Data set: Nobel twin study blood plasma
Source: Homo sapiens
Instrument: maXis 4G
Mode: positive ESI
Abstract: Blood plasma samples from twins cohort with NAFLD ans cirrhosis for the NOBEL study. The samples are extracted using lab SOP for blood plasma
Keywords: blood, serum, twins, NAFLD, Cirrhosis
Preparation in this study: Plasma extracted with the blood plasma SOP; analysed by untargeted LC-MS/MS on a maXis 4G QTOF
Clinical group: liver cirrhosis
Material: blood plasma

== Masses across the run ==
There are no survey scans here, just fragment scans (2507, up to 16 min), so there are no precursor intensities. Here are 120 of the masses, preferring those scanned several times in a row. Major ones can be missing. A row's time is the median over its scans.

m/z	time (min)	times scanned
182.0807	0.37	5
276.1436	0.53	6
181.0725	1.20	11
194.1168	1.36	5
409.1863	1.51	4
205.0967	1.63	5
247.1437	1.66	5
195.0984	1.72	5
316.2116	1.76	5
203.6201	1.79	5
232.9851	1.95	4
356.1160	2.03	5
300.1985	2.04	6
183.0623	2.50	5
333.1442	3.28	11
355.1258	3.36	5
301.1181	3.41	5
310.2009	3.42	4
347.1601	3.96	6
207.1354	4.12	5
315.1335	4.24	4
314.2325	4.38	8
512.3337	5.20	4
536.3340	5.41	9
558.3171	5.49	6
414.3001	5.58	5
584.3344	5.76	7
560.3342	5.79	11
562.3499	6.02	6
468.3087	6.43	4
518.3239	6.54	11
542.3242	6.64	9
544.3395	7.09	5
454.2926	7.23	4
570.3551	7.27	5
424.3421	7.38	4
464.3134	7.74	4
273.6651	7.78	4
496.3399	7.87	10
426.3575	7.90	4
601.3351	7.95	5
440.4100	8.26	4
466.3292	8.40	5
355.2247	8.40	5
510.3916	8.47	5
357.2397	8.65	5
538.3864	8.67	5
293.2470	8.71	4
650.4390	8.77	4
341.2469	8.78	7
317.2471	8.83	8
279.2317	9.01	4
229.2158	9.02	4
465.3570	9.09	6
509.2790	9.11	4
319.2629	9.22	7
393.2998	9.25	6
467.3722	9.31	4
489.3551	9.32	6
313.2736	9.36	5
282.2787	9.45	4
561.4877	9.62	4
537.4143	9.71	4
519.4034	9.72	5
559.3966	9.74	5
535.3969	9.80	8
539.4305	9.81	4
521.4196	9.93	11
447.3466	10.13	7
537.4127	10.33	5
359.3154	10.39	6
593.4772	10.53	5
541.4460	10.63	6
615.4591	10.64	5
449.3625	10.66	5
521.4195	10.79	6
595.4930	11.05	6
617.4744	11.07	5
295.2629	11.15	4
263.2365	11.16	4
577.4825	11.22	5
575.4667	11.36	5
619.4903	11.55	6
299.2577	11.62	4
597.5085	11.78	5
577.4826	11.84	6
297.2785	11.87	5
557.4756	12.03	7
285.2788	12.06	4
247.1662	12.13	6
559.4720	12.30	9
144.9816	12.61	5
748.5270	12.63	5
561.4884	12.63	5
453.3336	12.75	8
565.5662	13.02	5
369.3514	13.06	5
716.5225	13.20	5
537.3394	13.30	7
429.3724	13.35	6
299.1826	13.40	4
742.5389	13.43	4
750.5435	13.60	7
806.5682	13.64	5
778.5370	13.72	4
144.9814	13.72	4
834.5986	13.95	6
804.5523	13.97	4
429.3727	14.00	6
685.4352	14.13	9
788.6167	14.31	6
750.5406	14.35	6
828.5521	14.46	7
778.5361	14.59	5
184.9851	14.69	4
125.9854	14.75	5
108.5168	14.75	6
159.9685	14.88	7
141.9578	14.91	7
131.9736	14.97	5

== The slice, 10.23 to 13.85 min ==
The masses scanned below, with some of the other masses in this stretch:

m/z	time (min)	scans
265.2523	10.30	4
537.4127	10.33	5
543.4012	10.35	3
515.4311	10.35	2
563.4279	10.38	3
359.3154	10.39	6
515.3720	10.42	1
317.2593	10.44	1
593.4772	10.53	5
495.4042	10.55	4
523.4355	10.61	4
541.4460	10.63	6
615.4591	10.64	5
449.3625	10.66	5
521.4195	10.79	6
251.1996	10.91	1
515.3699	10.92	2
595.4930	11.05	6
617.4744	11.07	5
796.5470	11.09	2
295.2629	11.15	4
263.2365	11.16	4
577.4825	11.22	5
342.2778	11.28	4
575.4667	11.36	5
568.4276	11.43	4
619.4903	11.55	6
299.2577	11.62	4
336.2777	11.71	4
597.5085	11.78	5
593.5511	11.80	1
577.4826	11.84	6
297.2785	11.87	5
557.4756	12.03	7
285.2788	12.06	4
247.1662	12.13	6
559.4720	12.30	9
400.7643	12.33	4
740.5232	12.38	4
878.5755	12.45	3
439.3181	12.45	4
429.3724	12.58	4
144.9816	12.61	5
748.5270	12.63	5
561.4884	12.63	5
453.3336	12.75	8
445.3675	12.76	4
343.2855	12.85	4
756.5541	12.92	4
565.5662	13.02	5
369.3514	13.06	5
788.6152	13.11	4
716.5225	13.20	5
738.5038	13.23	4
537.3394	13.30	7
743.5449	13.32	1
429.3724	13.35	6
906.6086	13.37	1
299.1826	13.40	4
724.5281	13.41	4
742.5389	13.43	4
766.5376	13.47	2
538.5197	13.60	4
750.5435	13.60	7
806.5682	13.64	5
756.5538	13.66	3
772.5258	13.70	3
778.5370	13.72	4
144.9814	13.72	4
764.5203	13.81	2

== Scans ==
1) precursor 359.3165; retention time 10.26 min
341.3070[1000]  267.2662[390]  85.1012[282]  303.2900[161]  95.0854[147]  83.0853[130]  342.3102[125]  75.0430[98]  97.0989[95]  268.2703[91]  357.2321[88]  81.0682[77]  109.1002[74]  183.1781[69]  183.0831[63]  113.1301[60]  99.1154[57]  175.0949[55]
The ion is C21H43O4+.

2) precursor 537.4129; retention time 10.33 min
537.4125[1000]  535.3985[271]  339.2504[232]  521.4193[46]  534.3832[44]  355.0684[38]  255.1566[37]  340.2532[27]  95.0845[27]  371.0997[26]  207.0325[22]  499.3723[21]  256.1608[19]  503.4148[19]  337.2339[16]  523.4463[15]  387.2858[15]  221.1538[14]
Best ion formula, uncertain: C32H57O6+. A better scan would help confirm this.

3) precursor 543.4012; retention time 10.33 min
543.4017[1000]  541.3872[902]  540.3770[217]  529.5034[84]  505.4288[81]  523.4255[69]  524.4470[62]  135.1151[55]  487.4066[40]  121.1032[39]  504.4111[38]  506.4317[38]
Best ion formula, uncertain: C32H56NaO5+. Another ion of the same compound would help confirm this.

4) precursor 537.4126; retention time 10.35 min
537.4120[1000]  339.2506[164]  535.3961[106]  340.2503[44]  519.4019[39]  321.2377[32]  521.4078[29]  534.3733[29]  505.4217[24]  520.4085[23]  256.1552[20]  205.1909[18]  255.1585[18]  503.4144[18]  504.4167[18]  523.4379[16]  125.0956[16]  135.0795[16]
Best ion formula, uncertain: C32H57O6+. A better scan would help confirm this.

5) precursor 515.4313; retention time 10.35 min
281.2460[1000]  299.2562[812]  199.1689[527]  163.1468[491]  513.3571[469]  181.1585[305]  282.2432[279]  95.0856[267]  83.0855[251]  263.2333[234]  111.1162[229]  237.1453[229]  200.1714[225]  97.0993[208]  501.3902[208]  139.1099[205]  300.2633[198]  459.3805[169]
Likely formula C30H58O6 ([M+H]+, ion C30H59O6+). (p = 0.88). Class: Fatty Acyls. A better scan would help confirm this.
Peaks:
  83.0855 C6H11+
  95.0856 C7H11+
  111.1162 C8H15+
  163.1468 C12H19+
  181.1585 C12H21O+
  199.1689 C12H23O2+
  281.2460 C18H33O2+
  299.2562 C18H35O3+

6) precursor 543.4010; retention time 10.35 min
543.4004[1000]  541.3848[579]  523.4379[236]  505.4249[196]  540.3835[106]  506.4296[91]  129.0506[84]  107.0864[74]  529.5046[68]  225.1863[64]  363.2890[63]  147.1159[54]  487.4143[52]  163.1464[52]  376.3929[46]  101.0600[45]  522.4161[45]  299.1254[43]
Best ion formula, uncertain: C32H56NaO5+. Another ion of the same compound would help confirm this.

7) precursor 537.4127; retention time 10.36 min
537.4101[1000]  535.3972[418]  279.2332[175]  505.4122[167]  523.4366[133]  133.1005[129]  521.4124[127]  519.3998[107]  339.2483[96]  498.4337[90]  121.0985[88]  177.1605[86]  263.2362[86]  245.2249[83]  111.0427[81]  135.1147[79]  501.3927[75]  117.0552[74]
Elutes with scan 5, and together they fit one molecule, C30H58O6, as [M+H]+ there and [M+Na]+ here. Without that clue: Best ion formula, uncertain: C32H57O6+. A better scan would help confirm this.

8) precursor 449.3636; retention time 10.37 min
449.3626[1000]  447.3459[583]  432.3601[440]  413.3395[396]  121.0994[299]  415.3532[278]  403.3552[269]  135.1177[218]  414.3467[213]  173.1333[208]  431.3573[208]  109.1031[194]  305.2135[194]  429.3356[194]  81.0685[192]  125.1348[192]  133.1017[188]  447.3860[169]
The ion is C28H49O4+. A better scan would help confirm this.

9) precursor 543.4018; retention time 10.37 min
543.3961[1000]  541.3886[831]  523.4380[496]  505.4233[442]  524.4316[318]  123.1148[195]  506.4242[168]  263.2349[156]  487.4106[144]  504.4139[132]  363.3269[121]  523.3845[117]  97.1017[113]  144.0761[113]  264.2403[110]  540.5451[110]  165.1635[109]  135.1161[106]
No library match. Formula: undetermined. By mass alone: 165.1635 C12H21+, 144.0761 C5H10N3O2+, 135.1161 C10H15+.

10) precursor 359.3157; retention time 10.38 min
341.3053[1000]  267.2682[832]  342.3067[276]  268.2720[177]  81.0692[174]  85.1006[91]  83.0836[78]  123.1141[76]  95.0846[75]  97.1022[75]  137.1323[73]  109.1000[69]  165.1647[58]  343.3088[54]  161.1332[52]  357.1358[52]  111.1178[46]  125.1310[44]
The ion is C21H43O4+. A better scan would help confirm this.

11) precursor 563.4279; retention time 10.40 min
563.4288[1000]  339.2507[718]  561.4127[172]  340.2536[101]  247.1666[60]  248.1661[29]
Likely formula C32H60O6 ([M+Na]+, ion C32H60NaO6+). (p = 0.75).
Peaks:
  247.1666 C14H24NaO2+
  339.2507 C20H35O4+
  563.4288 precursor

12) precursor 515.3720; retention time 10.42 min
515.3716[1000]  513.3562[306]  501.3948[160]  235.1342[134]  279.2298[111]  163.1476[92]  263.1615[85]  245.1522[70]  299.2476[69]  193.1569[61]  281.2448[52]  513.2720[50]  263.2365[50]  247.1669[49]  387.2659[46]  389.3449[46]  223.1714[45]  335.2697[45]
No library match. Formula: undetermined. By mass alone: 163.1476 C12H19+.

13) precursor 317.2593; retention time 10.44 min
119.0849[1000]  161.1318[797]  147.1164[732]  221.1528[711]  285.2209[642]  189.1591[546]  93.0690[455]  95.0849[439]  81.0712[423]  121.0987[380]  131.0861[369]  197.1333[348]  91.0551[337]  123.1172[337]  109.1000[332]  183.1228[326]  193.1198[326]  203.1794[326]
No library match. Formula candidates: C20H33N2O+ 0.14. By mass alone: 161.1318 C12H17+, 147.1164 C11H15+, 119.0849 C9H11+, 109.1000 C8H13+, 95.0849 C7H11+, 93.0690 C7H9+.

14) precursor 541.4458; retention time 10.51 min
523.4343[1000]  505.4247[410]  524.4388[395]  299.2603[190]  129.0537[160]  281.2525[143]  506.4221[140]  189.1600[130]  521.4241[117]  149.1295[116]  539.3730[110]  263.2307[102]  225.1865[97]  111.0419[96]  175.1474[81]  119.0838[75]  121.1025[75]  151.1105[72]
The ion is C32H61O6+. A better scan would help confirm this. (p = 0.93).
Peaks:
  129.0537 C6H9O3+
  151.1105 C10H15O+
  175.1474 C13H19+
  505.4247 C32H57O4+ loss of 2 H2O
  523.4343 C32H59O5+ loss of H2O

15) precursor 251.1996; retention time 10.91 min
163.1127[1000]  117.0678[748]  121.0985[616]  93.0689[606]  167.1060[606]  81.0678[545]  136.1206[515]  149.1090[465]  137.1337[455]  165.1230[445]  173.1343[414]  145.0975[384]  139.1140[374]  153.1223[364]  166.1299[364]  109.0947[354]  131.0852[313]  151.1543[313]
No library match. Formula: undetermined. By mass alone: 93.0689 C7H9+.

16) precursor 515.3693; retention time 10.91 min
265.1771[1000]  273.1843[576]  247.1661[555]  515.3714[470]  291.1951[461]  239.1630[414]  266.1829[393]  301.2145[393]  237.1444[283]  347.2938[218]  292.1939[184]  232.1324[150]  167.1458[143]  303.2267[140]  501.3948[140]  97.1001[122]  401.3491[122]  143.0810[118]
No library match. Formula: undetermined. By mass alone: 143.0810 C6H11N2O2+, 97.1001 C7H13+.

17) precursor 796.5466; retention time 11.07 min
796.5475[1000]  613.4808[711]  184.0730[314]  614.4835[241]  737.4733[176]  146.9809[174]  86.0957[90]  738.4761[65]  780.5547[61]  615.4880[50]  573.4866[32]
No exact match. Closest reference: PC 34:1 ([M+Na]+ 782.5670), shifted by +13.9793 (+O -H2). Formula C42H80NO9P, [M+Na]+. The link is tentative.
Peaks:
  146.9809 C2H5NaO4P+
  613.4808 C39H65O5+
  796.5475 precursor

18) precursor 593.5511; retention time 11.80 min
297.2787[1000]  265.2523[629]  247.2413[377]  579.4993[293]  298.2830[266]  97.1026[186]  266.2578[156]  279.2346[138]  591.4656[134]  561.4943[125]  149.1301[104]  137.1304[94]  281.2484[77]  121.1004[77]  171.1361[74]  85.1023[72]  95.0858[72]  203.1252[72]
Best ion formula, uncertain: C38H73O4+. (p = 0.61).
Peaks:
  95.0858 C7H11+
  121.1004 C9H13+
  247.2413 C18H31+
  265.2523 C18H33O+
  297.2787 C19H37O2+

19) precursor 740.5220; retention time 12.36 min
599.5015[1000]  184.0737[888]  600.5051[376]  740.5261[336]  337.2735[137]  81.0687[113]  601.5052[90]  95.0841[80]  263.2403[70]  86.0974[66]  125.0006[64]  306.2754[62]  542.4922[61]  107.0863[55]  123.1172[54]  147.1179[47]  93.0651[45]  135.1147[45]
The ion is C41H75NO8P+. A better scan would help confirm this.

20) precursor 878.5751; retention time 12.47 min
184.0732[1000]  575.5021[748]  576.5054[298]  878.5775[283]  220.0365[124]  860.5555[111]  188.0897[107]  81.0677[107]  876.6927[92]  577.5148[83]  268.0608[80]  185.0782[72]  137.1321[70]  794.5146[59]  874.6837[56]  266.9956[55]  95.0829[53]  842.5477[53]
The ion is C45H85NO13P+. (p = 0.98).
Peaks:
  137.1321 C10H17+
  184.0732 C5H15NO4P+
  220.0365 C7H11NO5P+
  575.5021 C37H67O4+
  577.5148 C37H69O4+
  794.5146 C40H77NO12P+ loss of C5H8O
  842.5477 C45H81NO11P+ loss of 2 H2O
  878.5775 precursor

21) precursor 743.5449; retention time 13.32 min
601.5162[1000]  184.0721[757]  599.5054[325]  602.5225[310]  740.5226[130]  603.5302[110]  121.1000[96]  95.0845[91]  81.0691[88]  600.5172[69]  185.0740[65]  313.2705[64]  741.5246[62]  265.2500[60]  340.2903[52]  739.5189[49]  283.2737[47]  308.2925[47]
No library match. Formula: undetermined. By mass alone: 121.1000 C9H13+, 95.0845 C7H11+, 81.0691 C6H9+.

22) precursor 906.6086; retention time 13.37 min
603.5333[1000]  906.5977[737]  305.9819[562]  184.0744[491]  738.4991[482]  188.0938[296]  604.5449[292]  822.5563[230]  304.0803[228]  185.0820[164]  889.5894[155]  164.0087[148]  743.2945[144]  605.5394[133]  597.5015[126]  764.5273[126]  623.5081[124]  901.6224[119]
Best ion formula, uncertain: C47H89NO13P+. A better scan would help confirm this. (p = 0.75).
Peaks:
  185.0820 C12H11NO+•
  304.0803 C15H14NO6+
  603.5333 C39H71O4+
  623.5081 C34H71O9+
  764.5273 C36H79NO13P+
  906.5977 precursor

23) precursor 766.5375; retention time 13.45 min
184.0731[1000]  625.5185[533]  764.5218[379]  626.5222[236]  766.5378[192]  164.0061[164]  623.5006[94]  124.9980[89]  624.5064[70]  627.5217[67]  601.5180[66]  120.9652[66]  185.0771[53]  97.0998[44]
The ion is C43H77NO8P+. (p = 0.95). Class: Glycerophospholipids.
Peaks:
  97.0998 C7H13+
  184.0731 C5H15NO4P+
  601.5180 C39H69O4+
  625.5185 C41H69O4+
  766.5378 precursor

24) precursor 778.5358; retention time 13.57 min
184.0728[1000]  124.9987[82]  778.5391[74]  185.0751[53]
The ion is C42H78NNaO8P+. Another ion of the same compound would help confirm this. (p = 0.97)

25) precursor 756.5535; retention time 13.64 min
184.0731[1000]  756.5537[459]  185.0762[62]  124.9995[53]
Level 3: PC 34:3 | C42H78NO8P | [M+H]+.
Peaks:
  124.9995 C2H6O4P+
  184.0731 C5H15NO4P+
  756.5537 precursor

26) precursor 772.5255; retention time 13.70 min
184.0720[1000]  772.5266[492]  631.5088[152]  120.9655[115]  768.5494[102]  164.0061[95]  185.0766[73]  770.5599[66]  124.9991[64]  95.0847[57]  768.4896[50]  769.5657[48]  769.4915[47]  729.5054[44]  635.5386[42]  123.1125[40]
The ion is C43H76NNaO7P+. Another ion of the same compound would help confirm this. (p = 0.98).
Peaks:
  95.0847 C7H11+
  772.5266 precursor

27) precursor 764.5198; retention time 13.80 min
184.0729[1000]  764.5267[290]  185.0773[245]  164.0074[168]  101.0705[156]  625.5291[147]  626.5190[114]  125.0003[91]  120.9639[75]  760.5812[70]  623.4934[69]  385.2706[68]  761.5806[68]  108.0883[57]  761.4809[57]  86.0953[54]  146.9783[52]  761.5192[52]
The ion is C41H76NNaO8P+. (p = 0.92). Class: Glycerophospholipids. Another ion of the same compound would help confirm this.
Peaks:
  86.0953 C5H12N+
  164.0074 C2H8NNaO4P+

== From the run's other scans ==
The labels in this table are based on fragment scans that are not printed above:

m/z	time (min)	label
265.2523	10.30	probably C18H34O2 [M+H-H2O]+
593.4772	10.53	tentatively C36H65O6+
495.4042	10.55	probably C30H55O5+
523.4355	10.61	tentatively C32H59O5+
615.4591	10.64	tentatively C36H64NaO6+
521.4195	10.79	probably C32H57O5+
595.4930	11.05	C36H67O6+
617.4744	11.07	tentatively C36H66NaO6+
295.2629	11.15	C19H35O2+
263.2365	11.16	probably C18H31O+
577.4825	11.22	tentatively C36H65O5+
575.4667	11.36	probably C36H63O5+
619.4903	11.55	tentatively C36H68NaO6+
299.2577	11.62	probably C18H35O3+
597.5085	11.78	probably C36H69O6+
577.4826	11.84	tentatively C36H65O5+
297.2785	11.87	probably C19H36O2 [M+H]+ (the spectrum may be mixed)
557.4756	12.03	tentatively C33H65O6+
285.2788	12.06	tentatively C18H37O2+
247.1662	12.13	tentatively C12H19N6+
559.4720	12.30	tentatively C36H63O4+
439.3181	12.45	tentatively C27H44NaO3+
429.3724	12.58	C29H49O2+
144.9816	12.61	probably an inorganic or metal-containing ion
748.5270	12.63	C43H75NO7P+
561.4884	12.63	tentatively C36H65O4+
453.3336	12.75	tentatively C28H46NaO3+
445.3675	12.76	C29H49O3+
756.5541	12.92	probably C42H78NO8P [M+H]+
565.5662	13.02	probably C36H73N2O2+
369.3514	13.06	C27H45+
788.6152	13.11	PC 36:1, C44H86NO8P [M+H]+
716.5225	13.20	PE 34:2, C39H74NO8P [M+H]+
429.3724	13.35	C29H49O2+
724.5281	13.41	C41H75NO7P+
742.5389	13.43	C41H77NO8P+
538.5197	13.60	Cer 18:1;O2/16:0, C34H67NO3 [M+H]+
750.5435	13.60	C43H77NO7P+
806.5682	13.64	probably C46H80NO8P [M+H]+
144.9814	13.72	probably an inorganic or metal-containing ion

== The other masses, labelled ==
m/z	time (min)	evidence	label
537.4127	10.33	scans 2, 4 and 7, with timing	tentatively C32H57O6+, though it may just be [M+Na]+ of the molecule that gives 515.4311 (C30H58O6)
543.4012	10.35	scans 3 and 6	tentatively C32H56NaO5+
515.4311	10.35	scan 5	probably C30H58O6 [M+H]+
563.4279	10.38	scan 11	probably C32H60O6 [M+Na]+
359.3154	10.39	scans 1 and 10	probably C21H43O4+
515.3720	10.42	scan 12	unknown
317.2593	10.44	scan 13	unknown
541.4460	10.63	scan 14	probably C32H61O6+
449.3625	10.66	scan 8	probably C28H49O4+
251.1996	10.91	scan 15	unknown
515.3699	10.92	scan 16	unknown
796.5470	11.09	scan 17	probably C42H80NO9P [M+Na]+
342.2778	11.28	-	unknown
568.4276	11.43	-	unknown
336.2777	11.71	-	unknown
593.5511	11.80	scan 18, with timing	probably [2M+H]+ of the molecule that gives 297.2785 (C19H36O2)
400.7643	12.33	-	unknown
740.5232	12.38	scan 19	probably C41H75NO8P+
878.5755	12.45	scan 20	C45H85NO13P+
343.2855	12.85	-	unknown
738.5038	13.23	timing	probably [M+Na]+ of the molecule that gives 716.5225 (PE 34:2)
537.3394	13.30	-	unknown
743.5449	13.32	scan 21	unknown
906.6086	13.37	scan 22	tentatively C47H89NO13P+
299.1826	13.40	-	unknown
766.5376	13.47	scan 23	C43H77NO8P+
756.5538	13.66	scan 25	PC 34:3, C42H78NO8P [M+H]+
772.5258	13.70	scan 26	probably C43H76NNaO7P+
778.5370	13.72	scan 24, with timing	probably [M+Na]+ of the molecule that gives 756.5538 (PC 34:3)
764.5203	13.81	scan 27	probably C41H76NNaO8P+

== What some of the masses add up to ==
- At 11.87 min, 2 masses probably come from one molecule, C19H36O2: 297.2785 [M+H]+ and 593.5511 [2M+H]+.
- At 13.20 min, 2 masses probably come from one molecule, PE 34:2 (C39H74NO8P): 716.5225 [M+H]+ and 738.5038 [M+Na]+.
- At 13.66 min, 2 masses probably come from one molecule, PC 34:3 (C42H78NO8P): 756.5538 [M+H]+ and 778.5370 [M+Na]+.